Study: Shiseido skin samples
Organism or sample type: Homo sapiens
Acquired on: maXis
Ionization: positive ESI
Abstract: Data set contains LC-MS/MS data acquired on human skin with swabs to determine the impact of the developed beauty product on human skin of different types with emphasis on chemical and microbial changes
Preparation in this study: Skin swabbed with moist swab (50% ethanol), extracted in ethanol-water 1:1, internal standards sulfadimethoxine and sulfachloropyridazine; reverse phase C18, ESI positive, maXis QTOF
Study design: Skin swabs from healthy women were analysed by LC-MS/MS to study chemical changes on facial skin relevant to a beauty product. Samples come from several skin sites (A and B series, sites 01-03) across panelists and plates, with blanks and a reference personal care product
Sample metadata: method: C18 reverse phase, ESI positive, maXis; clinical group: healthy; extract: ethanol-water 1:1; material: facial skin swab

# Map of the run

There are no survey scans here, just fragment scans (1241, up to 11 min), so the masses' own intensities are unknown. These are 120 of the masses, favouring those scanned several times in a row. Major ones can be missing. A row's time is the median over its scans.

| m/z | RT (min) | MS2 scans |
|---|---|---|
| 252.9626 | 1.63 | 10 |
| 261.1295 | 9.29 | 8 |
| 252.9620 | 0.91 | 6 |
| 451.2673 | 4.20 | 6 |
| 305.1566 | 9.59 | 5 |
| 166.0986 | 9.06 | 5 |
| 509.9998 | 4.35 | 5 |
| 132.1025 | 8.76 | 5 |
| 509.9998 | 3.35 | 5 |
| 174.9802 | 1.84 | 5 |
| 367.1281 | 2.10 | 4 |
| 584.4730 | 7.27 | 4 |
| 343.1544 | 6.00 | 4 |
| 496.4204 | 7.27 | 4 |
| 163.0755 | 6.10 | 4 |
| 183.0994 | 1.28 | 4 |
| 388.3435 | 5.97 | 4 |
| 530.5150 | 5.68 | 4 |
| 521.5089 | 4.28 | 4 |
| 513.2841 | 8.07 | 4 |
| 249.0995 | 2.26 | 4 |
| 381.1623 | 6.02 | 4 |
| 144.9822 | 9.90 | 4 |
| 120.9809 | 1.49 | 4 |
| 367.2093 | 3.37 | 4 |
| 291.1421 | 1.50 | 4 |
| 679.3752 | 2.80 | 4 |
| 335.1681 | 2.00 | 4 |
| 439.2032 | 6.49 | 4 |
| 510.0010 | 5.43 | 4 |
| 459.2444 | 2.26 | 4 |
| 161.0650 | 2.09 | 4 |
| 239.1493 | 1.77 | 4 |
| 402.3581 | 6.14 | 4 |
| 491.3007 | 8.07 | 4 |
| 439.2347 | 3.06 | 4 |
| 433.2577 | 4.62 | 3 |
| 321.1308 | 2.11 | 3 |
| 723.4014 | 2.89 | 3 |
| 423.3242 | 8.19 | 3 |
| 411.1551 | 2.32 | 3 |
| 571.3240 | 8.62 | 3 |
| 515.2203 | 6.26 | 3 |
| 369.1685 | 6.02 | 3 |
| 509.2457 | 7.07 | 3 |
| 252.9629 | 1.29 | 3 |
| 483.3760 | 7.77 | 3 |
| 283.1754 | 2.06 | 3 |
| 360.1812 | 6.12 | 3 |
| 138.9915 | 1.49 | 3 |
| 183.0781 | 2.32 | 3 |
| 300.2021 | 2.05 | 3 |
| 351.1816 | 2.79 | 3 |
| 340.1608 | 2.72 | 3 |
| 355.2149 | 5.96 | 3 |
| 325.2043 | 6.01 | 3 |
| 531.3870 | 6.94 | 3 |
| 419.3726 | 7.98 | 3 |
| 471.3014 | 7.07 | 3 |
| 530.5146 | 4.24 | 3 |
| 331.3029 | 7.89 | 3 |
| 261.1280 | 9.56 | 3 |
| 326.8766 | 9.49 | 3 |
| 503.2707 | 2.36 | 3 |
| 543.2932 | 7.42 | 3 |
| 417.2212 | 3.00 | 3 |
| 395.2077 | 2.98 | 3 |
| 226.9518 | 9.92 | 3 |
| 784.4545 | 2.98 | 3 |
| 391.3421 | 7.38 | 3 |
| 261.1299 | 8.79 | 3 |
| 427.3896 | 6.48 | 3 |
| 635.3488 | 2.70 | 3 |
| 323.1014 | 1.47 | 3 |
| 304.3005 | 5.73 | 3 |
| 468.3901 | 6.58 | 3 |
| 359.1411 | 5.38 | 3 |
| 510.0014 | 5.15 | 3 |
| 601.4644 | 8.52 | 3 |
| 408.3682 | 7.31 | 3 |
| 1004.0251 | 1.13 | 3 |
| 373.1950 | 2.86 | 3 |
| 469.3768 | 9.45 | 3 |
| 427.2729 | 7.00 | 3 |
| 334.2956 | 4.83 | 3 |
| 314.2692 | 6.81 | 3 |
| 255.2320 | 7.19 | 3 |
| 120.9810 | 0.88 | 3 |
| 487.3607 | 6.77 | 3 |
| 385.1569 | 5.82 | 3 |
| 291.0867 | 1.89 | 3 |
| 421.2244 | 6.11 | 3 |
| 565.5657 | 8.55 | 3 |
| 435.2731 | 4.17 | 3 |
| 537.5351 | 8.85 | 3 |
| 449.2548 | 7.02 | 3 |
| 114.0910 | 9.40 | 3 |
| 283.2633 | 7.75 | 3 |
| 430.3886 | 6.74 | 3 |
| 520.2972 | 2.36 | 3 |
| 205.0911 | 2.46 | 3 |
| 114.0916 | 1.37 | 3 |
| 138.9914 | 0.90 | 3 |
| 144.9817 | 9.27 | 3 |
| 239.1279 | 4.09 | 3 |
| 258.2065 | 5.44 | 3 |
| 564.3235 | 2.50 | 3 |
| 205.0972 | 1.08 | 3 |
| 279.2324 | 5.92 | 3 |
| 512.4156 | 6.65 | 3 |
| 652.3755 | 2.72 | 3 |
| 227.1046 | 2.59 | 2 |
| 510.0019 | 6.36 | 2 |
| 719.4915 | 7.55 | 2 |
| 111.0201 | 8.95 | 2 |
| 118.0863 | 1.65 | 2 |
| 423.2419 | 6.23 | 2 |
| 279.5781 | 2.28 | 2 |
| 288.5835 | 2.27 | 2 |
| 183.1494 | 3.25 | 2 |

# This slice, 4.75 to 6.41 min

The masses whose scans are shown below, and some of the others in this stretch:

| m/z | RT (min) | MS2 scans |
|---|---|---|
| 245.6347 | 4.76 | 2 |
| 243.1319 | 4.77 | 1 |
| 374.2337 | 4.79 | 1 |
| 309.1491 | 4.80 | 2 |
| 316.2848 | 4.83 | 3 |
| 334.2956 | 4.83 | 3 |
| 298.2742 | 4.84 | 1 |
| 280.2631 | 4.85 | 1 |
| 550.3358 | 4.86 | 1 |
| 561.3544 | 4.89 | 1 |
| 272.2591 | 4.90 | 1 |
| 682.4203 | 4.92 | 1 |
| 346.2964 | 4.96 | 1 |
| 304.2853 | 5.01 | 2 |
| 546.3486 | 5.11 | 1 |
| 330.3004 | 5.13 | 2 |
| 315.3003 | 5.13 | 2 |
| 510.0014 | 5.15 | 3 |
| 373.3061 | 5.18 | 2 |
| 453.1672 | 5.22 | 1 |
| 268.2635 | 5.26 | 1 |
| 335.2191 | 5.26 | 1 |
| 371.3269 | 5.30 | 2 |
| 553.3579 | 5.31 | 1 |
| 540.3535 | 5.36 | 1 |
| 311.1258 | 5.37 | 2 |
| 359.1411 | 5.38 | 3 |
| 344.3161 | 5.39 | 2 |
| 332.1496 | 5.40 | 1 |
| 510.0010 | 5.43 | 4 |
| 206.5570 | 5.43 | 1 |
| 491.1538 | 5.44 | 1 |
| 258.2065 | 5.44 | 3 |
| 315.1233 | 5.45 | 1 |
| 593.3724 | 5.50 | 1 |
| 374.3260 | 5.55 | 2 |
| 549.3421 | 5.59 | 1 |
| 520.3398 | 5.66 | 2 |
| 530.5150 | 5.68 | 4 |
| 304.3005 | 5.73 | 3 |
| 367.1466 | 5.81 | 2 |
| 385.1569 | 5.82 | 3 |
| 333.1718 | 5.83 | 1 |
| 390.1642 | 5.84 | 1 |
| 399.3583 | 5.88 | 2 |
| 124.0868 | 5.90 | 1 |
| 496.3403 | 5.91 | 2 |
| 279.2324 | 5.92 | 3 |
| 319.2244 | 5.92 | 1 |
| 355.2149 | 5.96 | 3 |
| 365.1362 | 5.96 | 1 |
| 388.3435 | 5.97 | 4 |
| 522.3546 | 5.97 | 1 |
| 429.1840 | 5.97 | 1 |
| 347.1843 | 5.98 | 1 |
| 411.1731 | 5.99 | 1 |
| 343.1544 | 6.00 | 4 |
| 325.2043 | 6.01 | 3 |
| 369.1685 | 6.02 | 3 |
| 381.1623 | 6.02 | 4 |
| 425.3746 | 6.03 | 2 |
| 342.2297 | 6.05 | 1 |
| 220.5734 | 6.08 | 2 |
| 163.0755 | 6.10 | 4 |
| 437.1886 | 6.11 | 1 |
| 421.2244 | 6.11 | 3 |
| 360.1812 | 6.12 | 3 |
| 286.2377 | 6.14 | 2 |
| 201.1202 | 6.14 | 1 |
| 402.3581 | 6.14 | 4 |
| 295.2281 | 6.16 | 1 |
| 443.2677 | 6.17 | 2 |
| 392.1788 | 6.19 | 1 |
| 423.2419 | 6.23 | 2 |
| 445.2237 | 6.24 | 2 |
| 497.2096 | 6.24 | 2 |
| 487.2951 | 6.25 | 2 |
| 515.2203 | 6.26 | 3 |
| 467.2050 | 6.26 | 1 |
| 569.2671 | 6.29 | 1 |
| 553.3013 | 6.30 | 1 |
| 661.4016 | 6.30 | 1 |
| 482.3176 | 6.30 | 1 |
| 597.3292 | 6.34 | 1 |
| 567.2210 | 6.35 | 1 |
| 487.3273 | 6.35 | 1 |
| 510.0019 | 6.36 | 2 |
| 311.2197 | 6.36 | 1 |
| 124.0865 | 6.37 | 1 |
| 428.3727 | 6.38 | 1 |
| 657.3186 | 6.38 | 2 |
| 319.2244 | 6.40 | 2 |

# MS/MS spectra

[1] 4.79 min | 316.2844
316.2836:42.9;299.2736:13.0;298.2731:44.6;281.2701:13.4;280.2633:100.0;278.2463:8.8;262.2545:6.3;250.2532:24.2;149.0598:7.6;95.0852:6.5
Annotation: Ion formula probably C18H38NO3+.
Peak assignments: m/z 95.0852 C7H11+; m/z 250.2532 C17H32N+; m/z 262.2545 C18H32N+ (3 H2O lost); m/z 280.2633 C18H34NO+ (2 H2O lost); m/z 298.2731 C18H36NO2+ (H2O lost); m/z 316.2836 C18H38NO3+ precursor

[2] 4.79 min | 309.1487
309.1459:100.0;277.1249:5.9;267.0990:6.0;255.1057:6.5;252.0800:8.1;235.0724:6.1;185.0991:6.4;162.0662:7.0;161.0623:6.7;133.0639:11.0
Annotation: Ion formula probably C20H21O3+.

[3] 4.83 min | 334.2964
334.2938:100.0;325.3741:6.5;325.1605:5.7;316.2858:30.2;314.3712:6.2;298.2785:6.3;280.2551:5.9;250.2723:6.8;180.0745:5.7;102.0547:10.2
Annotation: Ion formula probably C18H40NO4+. This scan alone may not settle the call.

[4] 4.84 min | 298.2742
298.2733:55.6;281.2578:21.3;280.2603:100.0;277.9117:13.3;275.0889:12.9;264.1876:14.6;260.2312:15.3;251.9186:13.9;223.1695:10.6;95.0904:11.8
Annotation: Ion formula probably C18H36NO2+.

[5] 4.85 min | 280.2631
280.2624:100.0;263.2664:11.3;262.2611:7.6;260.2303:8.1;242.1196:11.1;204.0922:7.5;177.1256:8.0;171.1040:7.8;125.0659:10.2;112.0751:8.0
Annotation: Ion formula probably C18H34NO+. This scan alone may not settle the call.

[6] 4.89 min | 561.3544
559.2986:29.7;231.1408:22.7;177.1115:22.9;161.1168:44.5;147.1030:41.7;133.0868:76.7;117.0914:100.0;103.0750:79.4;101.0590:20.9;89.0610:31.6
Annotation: Ion C25H53O13+, likely [M+H]+ of C25H52O13; structure open. This scan alone may not settle the call.
Structure candidates for C25H52O13 [M+H]+, most likely first: COCCOCCOCCOCCOCCOCCOCCOCCOCCOCCOCCOCCO 35%; not listed 65%
Peak assignments: m/z 89.0610 C4H9O2+; m/z 101.0590 C5H9O2+; m/z 103.0750 C5H11O2+; m/z 117.0914 C6H13O2+; m/z 133.0868 C6H13O3+; m/z 147.1030 C7H15O3+; m/z 161.1168 C8H17O3+; m/z 177.1115 C8H17O4+; m/z 231.1408 C15H19O2+

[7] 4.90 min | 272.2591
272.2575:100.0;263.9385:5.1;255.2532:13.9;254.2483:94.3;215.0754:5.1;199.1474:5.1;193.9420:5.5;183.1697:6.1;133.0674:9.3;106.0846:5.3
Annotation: Ion C16H34NO2+, likely [M+H]+ of C16H33NO2; structure open. This scan alone may not settle the call.
Peak assignments: m/z 106.0846 C4H12NO2+ (C12H22 lost); m/z 254.2483 C16H32NO+ (H2O lost); m/z 272.2575 C16H34NO2+ precursor

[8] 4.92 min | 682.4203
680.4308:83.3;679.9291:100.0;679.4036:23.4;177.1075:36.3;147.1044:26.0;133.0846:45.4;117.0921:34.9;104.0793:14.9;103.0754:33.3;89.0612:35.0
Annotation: Ion formula probably C29H64NO16+. The call may need more than this one scan.

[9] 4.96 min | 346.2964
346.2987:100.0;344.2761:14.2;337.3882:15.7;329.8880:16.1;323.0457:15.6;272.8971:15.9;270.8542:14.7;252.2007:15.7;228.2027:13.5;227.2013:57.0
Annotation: Ion formula probably C19H40NO4+. This scan alone may not settle the call. Some main peaks are unassigned, so the spectrum may be mixed.

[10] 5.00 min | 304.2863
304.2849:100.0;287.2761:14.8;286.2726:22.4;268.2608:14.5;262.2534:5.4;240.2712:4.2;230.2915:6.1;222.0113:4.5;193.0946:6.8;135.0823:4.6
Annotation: Ion formula probably C17H38NO3+.

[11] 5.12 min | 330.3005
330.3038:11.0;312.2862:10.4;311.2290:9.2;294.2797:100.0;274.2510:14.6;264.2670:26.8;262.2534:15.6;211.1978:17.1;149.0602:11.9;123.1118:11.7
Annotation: The ion is C19H40NO3+.
Peak assignments: m/z 262.2534 C18H32N+; m/z 264.2670 C18H34N+; m/z 294.2797 C19H36NO+ (2 H2O lost); m/z 330.3038 C19H40NO3+ precursor

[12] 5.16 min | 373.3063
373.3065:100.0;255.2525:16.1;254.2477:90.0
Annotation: [M+H]+ of C20H40N2O4; probably CCCCCCCCCCCCCC(=O)NCCN(CCO)CC(=O)O or a near isomer. Class: Carboxylic acids and derivatives.
Peak assignments: m/z 254.2477 C16H32NO+ (C4H9NO3 lost); m/z 373.3065 C20H41N2O4+ precursor

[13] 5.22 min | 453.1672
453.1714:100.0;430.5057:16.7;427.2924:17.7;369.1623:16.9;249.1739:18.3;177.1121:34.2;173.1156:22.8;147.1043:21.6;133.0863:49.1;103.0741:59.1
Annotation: Ion formula probably C24H30KO6+. This ion alone may not settle the call.

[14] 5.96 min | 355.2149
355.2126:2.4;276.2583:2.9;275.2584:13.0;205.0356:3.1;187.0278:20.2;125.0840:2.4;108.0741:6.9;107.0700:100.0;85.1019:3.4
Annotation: [M+H]+ of C16H34O6S; probably 2-(2-dodecoxyethoxy)ethyl hydrogen sulfate, CCCCCCCCCCCCOCCOCCOS(=O)(=O)O or a near isomer. Class: Organic sulfuric acids and derivatives.
Peak assignments: m/z 107.0700 C4H11O3+; m/z 187.0278 C4H11O6S+ (C12H24 lost); m/z 275.2584 C16H35O3+ (SO3 lost); m/z 355.2126 C16H35O6S+ precursor

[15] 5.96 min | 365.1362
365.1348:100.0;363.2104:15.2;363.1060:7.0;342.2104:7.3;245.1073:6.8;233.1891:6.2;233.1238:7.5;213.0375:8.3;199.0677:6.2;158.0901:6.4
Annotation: The ion is C20H22NaO5+. This ion alone may not settle the call.

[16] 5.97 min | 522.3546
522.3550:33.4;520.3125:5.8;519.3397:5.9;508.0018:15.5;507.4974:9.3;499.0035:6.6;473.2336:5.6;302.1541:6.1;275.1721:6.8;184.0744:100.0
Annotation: Ion formula probably C26H53NO7P+. Class: Glycerophospholipids.

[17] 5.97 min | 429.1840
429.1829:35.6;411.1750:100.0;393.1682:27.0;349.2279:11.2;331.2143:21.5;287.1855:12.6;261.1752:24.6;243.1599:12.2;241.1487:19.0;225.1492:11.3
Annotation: Candidate ion formulas, none certain: C23H29N2O4S+ 0.26. Mass differences fit H2O to 411.1750, SO3 to 349.2279.

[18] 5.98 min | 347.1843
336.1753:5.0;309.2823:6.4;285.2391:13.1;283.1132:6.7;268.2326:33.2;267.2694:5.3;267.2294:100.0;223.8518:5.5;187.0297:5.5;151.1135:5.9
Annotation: Ion formula probably C18H28NaO5+. This ion alone may not settle the call. Some main peaks are unassigned, so the spectrum may be mixed.

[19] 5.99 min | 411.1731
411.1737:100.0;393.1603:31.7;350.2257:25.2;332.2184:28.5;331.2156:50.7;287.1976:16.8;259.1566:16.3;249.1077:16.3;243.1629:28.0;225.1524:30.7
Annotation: Mass differences fit H2O to 393.1603, SO3 to 331.2156.

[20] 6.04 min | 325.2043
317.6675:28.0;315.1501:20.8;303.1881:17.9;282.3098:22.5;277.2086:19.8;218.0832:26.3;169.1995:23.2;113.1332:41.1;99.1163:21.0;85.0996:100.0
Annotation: Ion formula probably C18H29O5+. This ion alone may not settle the call. Some main peaks are unassigned, so the spectrum may be mixed.

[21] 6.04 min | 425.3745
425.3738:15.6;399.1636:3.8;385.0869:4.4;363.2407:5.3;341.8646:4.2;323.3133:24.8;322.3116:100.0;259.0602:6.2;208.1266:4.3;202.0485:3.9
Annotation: Ion formula probably C25H49N2O3+.
Structure candidates for C25H48N2O3 [M+H]+, most likely first: CCCCCCCCC=CCCCCCCCC(=O)NCCC[N+](C)(C)CC(=O)[O-] 45%; not listed 55%
Peak assignments: m/z 322.3116 C21H40NO+ (C4H9NO2 lost); m/z 425.3738 C25H49N2O3+ precursor

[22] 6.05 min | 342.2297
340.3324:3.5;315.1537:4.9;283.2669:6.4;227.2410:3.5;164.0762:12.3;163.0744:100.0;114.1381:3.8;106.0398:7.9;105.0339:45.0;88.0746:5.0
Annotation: Ion formula probably C18H32NO5+.
Peak assignments: m/z 88.0746 C4H10NO+; m/z 105.0339 C7H5O+; m/z 163.0744 C10H11O2+

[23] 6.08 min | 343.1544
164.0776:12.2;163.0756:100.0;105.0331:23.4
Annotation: Tentatively Di(propylene glycol) dibenzoate, CC(COCC(C)OC(=O)c1ccccc1)OC(=O)c1ccccc1 (C20H22O5, [M+H]+). Class: Benzene and substituted derivatives.
Structure candidates for C20H22O5 [M+H]+, most likely first: Di(propylene glycol) dibenzoate, CC(COCC(C)OC(=O)c1ccccc1)OC(=O)c1ccccc1 61%; 2-(2-benzoyloxypropoxy)propyl benzoate, CC(COC(=O)c1ccccc1)OCC(C)OC(=O)c1ccccc1 11%; 3-(3-benzoyloxypropoxy)propyl benzoate, O=C(OCCCOCCCOC(=O)c1ccccc1)c1ccccc1 10%; 2-(1-benzoyloxypropan-2-yloxy)propyl benzoate, CC(COC(=O)c1ccccc1)OC(C)COC(=O)c1ccccc1 9%; not listed 9%
Peak assignments: m/z 105.0331 C7H5O+; m/z 163.0756 C10H11O2+ (C10H12O3 lost)

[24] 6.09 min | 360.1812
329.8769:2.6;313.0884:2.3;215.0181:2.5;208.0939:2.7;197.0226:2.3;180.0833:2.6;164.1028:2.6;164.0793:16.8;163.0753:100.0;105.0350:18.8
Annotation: Tentatively Di(propylene glycol) dibenzoate, CC(COCC(C)OC(=O)c1ccccc1)OC(=O)c1ccccc1 (C20H22O5, [M+NH4]+). Class: Benzene and substituted derivatives.
Structure candidates for C20H22O5 [M+NH4]+, most likely first: Di(propylene glycol) dibenzoate, CC(COCC(C)OC(=O)c1ccccc1)OC(=O)c1ccccc1 61%; 2-(2-benzoyloxypropoxy)propyl benzoate, CC(COC(=O)c1ccccc1)OCC(C)OC(=O)c1ccccc1 14%; 2-(1-benzoyloxypropan-2-yloxy)propyl benzoate, CC(COC(=O)c1ccccc1)OC(C)COC(=O)c1ccccc1 6%; 3-(3-benzoyloxypropoxy)propyl benzoate, O=C(OCCCOCCCOC(=O)c1ccccc1)c1ccccc1 4%; not listed 15%
Peak assignments: m/z 105.0350 C7H5O+; m/z 163.0753 C10H11O2+ (C10H15NO3 lost)

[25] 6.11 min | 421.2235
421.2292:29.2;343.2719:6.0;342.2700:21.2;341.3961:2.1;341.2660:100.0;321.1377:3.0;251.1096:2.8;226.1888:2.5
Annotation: [M+Na]+ of C18H38O7S; probably 2-[2-(2-dodecoxyethoxy)ethoxy]ethyl hydrogen sulfate, CCCCCCCCCCCCOCCOCCOCCOS(=O)(=O)O or a near isomer.
Peak assignments: m/z 341.2660 C18H38NaO4+ (SO3 lost)

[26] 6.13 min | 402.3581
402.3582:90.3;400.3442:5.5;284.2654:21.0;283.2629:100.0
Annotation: Ion formula probably C23H48NO4+.
Structure candidates, most likely first: 2-hexadecanoyloxyethyl-bis(2-hydroxyethyl)-methylazanium, CCCCCCCCCCCCCCCC(=O)OCC[N+](C)(CCO)CCO as [M]+ 49%; 2-[2-[2-(methylamino)ethoxy]ethoxy]ethyl hexadecanoate, CCCCCCCCCCCCCCCC(=O)OCCOCCOCCNC as [M+H]+ 6%; not listed 45%
Peak assignments: m/z 283.2629 C18H35O2+ (C5H13NO2 lost); m/z 402.3582 C23H48NO4+ precursor

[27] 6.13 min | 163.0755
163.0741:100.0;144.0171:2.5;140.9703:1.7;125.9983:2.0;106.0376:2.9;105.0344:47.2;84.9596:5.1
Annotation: The ion is C10H11O2+. This scan alone may not settle the call.
Peak assignments: m/z 105.0344 C7H5O+ (C3H6O lost); m/z 163.0741 C10H11O2+ precursor

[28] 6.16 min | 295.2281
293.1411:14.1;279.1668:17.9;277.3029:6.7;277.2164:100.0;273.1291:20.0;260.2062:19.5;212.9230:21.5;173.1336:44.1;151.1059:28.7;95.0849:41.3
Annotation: Ion formula probably C18H31O3+.

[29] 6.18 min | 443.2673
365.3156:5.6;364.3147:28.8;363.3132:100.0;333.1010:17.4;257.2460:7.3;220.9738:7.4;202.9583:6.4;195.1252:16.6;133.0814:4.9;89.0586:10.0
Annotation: Tentatively CCCCCCCCCCCCOCCOCCOCCOCCOS(=O)(=O)O or a related isomer (C20H42O8S, [M+H]+). This scan alone may not settle the call.
Peak assignments: m/z 89.0586 C4H9O2+; m/z 195.1252 C8H19O5+; m/z 257.2460 C16H33O2+ (C4H10O6S lost); m/z 363.3132 C20H43O5+ (SO3 lost)

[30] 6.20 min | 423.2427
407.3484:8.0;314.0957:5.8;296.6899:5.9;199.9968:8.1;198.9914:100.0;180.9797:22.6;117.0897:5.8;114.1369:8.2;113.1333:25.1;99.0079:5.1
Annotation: Tentatively Docusate, CCCCC(CC)COC(=O)CC(C(=O)OCC(CC)CCCC)S(=O)(=O)O (C20H38O7S, [M+H]+). Class: Fatty Acyls.
Structure candidates for C20H38O7S [M+H]+, most likely first: Docusate, CCCCC(CC)COC(=O)CC(C(=O)OCC(CC)CCCC)S(=O)(=O)O 60%; CC(COC(=O)CC(C(=O)OCC(C)CC(C)(C)C)S(=O)(=O)O)CC(C)(C)C 4%; CC(C)CCCC(C)OC(=O)CC(C(=O)OC(C)CCCC(C)C)S(=O)(=O)O 4%; 1,4-dioctoxy-1,4-dioxobutane-2-sulfonic acid, CCCCCCCCOC(=O)CC(C(=O)OCCCCCCCC)S(=O)(=O)O 3%; 1,4-di(octan-3-yloxy)-1,4-dioxobutane-2-sulfonic acid, CCCCCC(CC)OC(=O)CC(C(=O)OC(CC)CCCCC)S(=O)(=O)O 3%; not listed 26%
Peak assignments: m/z 99.0079 C4H3O3+; m/z 113.1333 C8H17+; m/z 117.0897 C6H13O2+; m/z 180.9797 C4H5O6S+; m/z 198.9914 C4H7O7S+

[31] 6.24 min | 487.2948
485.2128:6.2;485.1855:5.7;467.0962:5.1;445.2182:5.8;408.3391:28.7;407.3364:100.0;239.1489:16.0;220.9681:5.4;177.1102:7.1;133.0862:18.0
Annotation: Tentatively C12-alkyl-5-ethoxy-sulfate, CCCCCCCCCCCCOCCOCCOCCOCCOCCOS(=O)(=O)O or a related isomer (C22H46O9S, [M+H]+). This ion alone may not settle the call.
Peak assignments: m/z 133.0862 C6H13O3+; m/z 177.1102 C8H17O4+; m/z 407.3364 C22H47O6+ (SO3 lost)

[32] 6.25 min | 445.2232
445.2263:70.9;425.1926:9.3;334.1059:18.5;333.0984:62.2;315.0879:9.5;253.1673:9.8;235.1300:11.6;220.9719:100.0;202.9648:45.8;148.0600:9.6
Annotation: Comes out with scan 30, and together they fit one molecule, C20H38O7S, as [M+H]+ there and [M+Na]+ here. Tentatively Docusate, CCCCC(CC)COC(=O)CC(C(=O)OCC(CC)CCCC)S(=O)(=O)O (C20H38O7S, [M+Na]+). Class: Fatty Acyls.
Structure candidates for C20H38O7S [M+Na]+, most likely first: Docusate, CCCCC(CC)COC(=O)CC(C(=O)OCC(CC)CCCC)S(=O)(=O)O 60%; CCC(C)CC(C)(C)OC(=O)CC(C(=O)OC(C)(C)CC(C)CC)S(=O)(=O)O 5%; CCCCCC(C)(C)OC(=O)CC(C(=O)OC(C)(C)CCCCC)S(=O)(=O)O 4%; CCCC(C)C(CC)OC(=O)CC(C(=O)OC(CC)C(C)CCC)S(=O)(=O)O 3%; not listed 28%
Peak assignments: m/z 235.1300 C12H20NaO3+; m/z 253.1673 C11H25O6+ (C9H13NaOS lost); m/z 315.0879 C12H20NaO6S+ (C8H18O lost); m/z 333.0984 C12H22NaO7S+ (C8H16 lost); m/z 445.2263 C20H38NaO7S+ precursor

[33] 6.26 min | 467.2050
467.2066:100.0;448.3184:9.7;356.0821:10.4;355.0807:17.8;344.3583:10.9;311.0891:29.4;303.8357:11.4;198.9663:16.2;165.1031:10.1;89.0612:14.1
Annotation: Appears at about the same time as scan 30, and the two masses fit one molecule, C20H38O7S, as [M+H]+ there and [M+2Na-H]+ here. Going by this scan only: Ion formula probably C25H32NaO7+.

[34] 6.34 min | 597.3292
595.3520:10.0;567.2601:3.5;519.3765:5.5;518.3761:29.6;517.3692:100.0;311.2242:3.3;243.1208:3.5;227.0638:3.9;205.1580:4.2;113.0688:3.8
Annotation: Tentatively CCCCCCCCCCCCOCCOCCOCCOCCOCCOCCOCCOS(=O)(=O)O or a related isomer (C26H54O11S, [M+Na]+). Class: Organic sulfuric acids and derivatives. This scan alone may not settle the call.
Peak assignments: m/z 517.3692 C26H54NaO8+ (SO3 lost)

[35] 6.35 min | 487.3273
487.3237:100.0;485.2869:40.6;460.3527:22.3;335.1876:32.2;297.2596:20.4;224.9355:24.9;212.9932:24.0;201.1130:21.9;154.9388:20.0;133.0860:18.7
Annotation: Not annotated.

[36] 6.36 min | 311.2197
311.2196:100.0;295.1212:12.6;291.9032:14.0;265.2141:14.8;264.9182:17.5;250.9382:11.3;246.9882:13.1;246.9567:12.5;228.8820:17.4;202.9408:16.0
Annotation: The ion is C16H32NaO4+. This ion alone may not settle the call.

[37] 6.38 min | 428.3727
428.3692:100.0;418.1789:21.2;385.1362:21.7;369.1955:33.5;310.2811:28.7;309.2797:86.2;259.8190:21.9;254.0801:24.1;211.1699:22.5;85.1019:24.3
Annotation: Ion formula probably C25H50NO4+. Some main peaks are unassigned, so the spectrum may be mixed.

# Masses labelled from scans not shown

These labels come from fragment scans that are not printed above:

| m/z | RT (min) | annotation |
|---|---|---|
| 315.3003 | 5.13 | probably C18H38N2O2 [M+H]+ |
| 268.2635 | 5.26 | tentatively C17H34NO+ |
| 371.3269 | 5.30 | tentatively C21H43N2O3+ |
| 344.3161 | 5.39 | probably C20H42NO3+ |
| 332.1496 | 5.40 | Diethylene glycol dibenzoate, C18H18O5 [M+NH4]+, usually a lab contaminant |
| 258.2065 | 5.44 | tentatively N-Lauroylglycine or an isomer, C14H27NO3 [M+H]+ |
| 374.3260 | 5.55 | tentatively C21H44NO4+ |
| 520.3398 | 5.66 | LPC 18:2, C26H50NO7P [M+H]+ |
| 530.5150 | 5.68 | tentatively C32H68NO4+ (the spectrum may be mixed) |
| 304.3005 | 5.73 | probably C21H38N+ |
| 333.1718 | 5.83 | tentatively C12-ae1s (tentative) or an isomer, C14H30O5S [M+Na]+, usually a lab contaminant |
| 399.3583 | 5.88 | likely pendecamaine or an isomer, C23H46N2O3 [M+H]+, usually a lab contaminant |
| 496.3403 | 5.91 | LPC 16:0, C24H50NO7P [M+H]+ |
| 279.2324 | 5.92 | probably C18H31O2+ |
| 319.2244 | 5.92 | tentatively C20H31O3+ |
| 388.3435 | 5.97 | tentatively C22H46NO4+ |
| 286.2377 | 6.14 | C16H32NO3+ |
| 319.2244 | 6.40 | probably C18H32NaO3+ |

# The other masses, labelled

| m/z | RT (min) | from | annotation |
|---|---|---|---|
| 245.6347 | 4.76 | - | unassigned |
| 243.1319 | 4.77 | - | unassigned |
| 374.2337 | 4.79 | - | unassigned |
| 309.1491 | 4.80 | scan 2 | tentatively C20H21O3+ |
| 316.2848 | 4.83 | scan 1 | tentatively C18H38NO3+ |
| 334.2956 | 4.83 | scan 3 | tentatively C18H40NO4+ |
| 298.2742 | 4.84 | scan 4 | tentatively C18H36NO2+ |
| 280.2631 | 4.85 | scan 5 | tentatively C18H34NO+ |
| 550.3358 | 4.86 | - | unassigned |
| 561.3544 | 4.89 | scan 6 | probably C25H52O13 [M+H]+ |
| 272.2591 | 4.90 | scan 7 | probably C16H33NO2 [M+H]+ |
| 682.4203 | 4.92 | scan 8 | tentatively C29H64NO16+ |
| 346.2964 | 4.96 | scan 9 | tentatively C19H40NO4+ (the spectrum may be mixed) |
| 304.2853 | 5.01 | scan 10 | tentatively C17H38NO3+ |
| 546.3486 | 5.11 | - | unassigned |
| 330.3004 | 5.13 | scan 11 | C19H40NO3+ |
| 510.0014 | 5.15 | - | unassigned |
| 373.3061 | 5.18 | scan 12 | likely CCCCCCCCCCCCCC(=O)NCCN(CCO)CC(=O)O or an isomer, C20H40N2O4 [M+H]+, usually a lab contaminant |
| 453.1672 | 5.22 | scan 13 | tentatively C24H30KO6+ |
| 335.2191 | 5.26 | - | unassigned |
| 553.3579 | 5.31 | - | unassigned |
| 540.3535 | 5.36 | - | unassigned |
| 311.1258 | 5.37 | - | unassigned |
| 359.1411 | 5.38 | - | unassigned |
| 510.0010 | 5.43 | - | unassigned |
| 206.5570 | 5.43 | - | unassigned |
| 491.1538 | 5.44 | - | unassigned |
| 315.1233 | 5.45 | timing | probably [M+H]+ of the molecule that gives 332.1496 (Diethylene glycol dibenzoate), usually a lab contaminant |
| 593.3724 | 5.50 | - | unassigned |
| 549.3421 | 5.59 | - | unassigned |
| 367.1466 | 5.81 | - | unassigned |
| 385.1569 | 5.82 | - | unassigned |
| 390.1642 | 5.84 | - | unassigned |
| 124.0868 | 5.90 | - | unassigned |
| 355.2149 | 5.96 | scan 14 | likely 2-(2-dodecoxyethoxy)ethyl hydrogen sulfate or an isomer, C16H34O6S [M+H]+, usually a lab contaminant |
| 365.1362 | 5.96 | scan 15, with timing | probably [M+Na]+ of the molecule that gives 343.1544 (tentatively Di(propylene glycol) dibenzoate), usually a lab contaminant |
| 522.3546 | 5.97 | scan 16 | tentatively C26H53NO7P+ |
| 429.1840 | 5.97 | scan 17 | unassigned |
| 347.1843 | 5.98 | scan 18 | tentatively C18H28NaO5+ (the spectrum may be mixed) |
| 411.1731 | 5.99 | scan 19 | unassigned |
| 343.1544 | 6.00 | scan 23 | tentatively Di(propylene glycol) dibenzoate, C20H22O5 [M+H]+, usually a lab contaminant |
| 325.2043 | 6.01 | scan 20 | tentatively C18H29O5+ (the spectrum may be mixed) |
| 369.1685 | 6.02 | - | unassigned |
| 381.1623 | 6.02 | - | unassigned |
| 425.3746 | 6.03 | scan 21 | tentatively C25H49N2O3+ |
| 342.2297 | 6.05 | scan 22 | tentatively C18H32NO5+ |
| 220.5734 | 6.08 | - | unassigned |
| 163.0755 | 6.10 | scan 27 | probably C10H11O2+ |
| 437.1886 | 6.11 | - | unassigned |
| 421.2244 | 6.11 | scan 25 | likely 2-[2-(2-dodecoxyethoxy)ethoxy]ethyl hydrogen sulfate or an isomer, C18H38O7S [M+Na]+, usually a lab contaminant |
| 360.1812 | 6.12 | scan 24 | tentatively Di(propylene glycol) dibenzoate, C20H22O5 [M+NH4]+, usually a lab contaminant |
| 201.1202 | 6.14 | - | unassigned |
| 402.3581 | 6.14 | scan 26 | tentatively C23H48NO4+ |
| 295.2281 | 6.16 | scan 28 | tentatively C18H31O3+ |
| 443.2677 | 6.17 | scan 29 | tentatively CCCCCCCCCCCCOCCOCCOCCOCCOS(=O)(=O)O or an isomer, C20H42O8S [M+H]+, usually a lab contaminant |
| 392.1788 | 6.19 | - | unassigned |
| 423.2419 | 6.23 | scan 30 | tentatively Docusate, C20H38O7S [M+H]+, usually a lab contaminant |
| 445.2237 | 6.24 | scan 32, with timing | probably [M+Na]+ of the molecule that gives 423.2419 (tentatively Docusate), usually a lab contaminant |
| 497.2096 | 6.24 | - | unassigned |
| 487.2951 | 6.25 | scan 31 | tentatively C12-alkyl-5-ethoxy-sulfate or an isomer, C22H46O9S [M+H]+, usually a lab contaminant |
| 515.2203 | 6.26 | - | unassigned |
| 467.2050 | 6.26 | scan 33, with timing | tentatively C25H32NaO7+, though it may just be [M+2Na-H]+ of the molecule that gives 423.2419 (tentatively Docusate), usually a lab contaminant |
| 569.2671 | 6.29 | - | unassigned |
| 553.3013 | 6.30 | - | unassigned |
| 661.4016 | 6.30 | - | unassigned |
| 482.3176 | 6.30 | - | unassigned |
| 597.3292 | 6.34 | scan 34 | tentatively CCCCCCCCCCCCOCCOCCOCCOCCOCCOCCOCCOS(=O)(=O)O or an isomer, C26H54O11S [M+Na]+, usually a lab contaminant |
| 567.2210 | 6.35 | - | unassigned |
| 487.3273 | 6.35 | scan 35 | unassigned |
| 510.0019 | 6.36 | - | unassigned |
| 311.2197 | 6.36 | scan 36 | probably C16H32NaO4+ |
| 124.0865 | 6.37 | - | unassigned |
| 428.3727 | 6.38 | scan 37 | tentatively C25H50NO4+ (the spectrum may be mixed) |
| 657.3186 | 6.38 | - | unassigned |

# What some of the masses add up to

- At 5.40 min, 2 masses probably come from one molecule, Diethylene glycol dibenzoate (C18H18O5), usually a lab contaminant: 332.1496 [M+NH4]+ and 315.1233 [M+H]+.
- At 6.00 min, 2 masses probably come from one molecule, tentatively Di(propylene glycol) dibenzoate (C20H22O5), usually a lab contaminant: 343.1544 [M+H]+ and 365.1362 [M+Na]+.
- At 6.23 min, 2 masses probably come from one molecule, tentatively Docusate (C20H38O7S), usually a lab contaminant: 423.2419 [M+H]+ and 445.2237 [M+Na]+.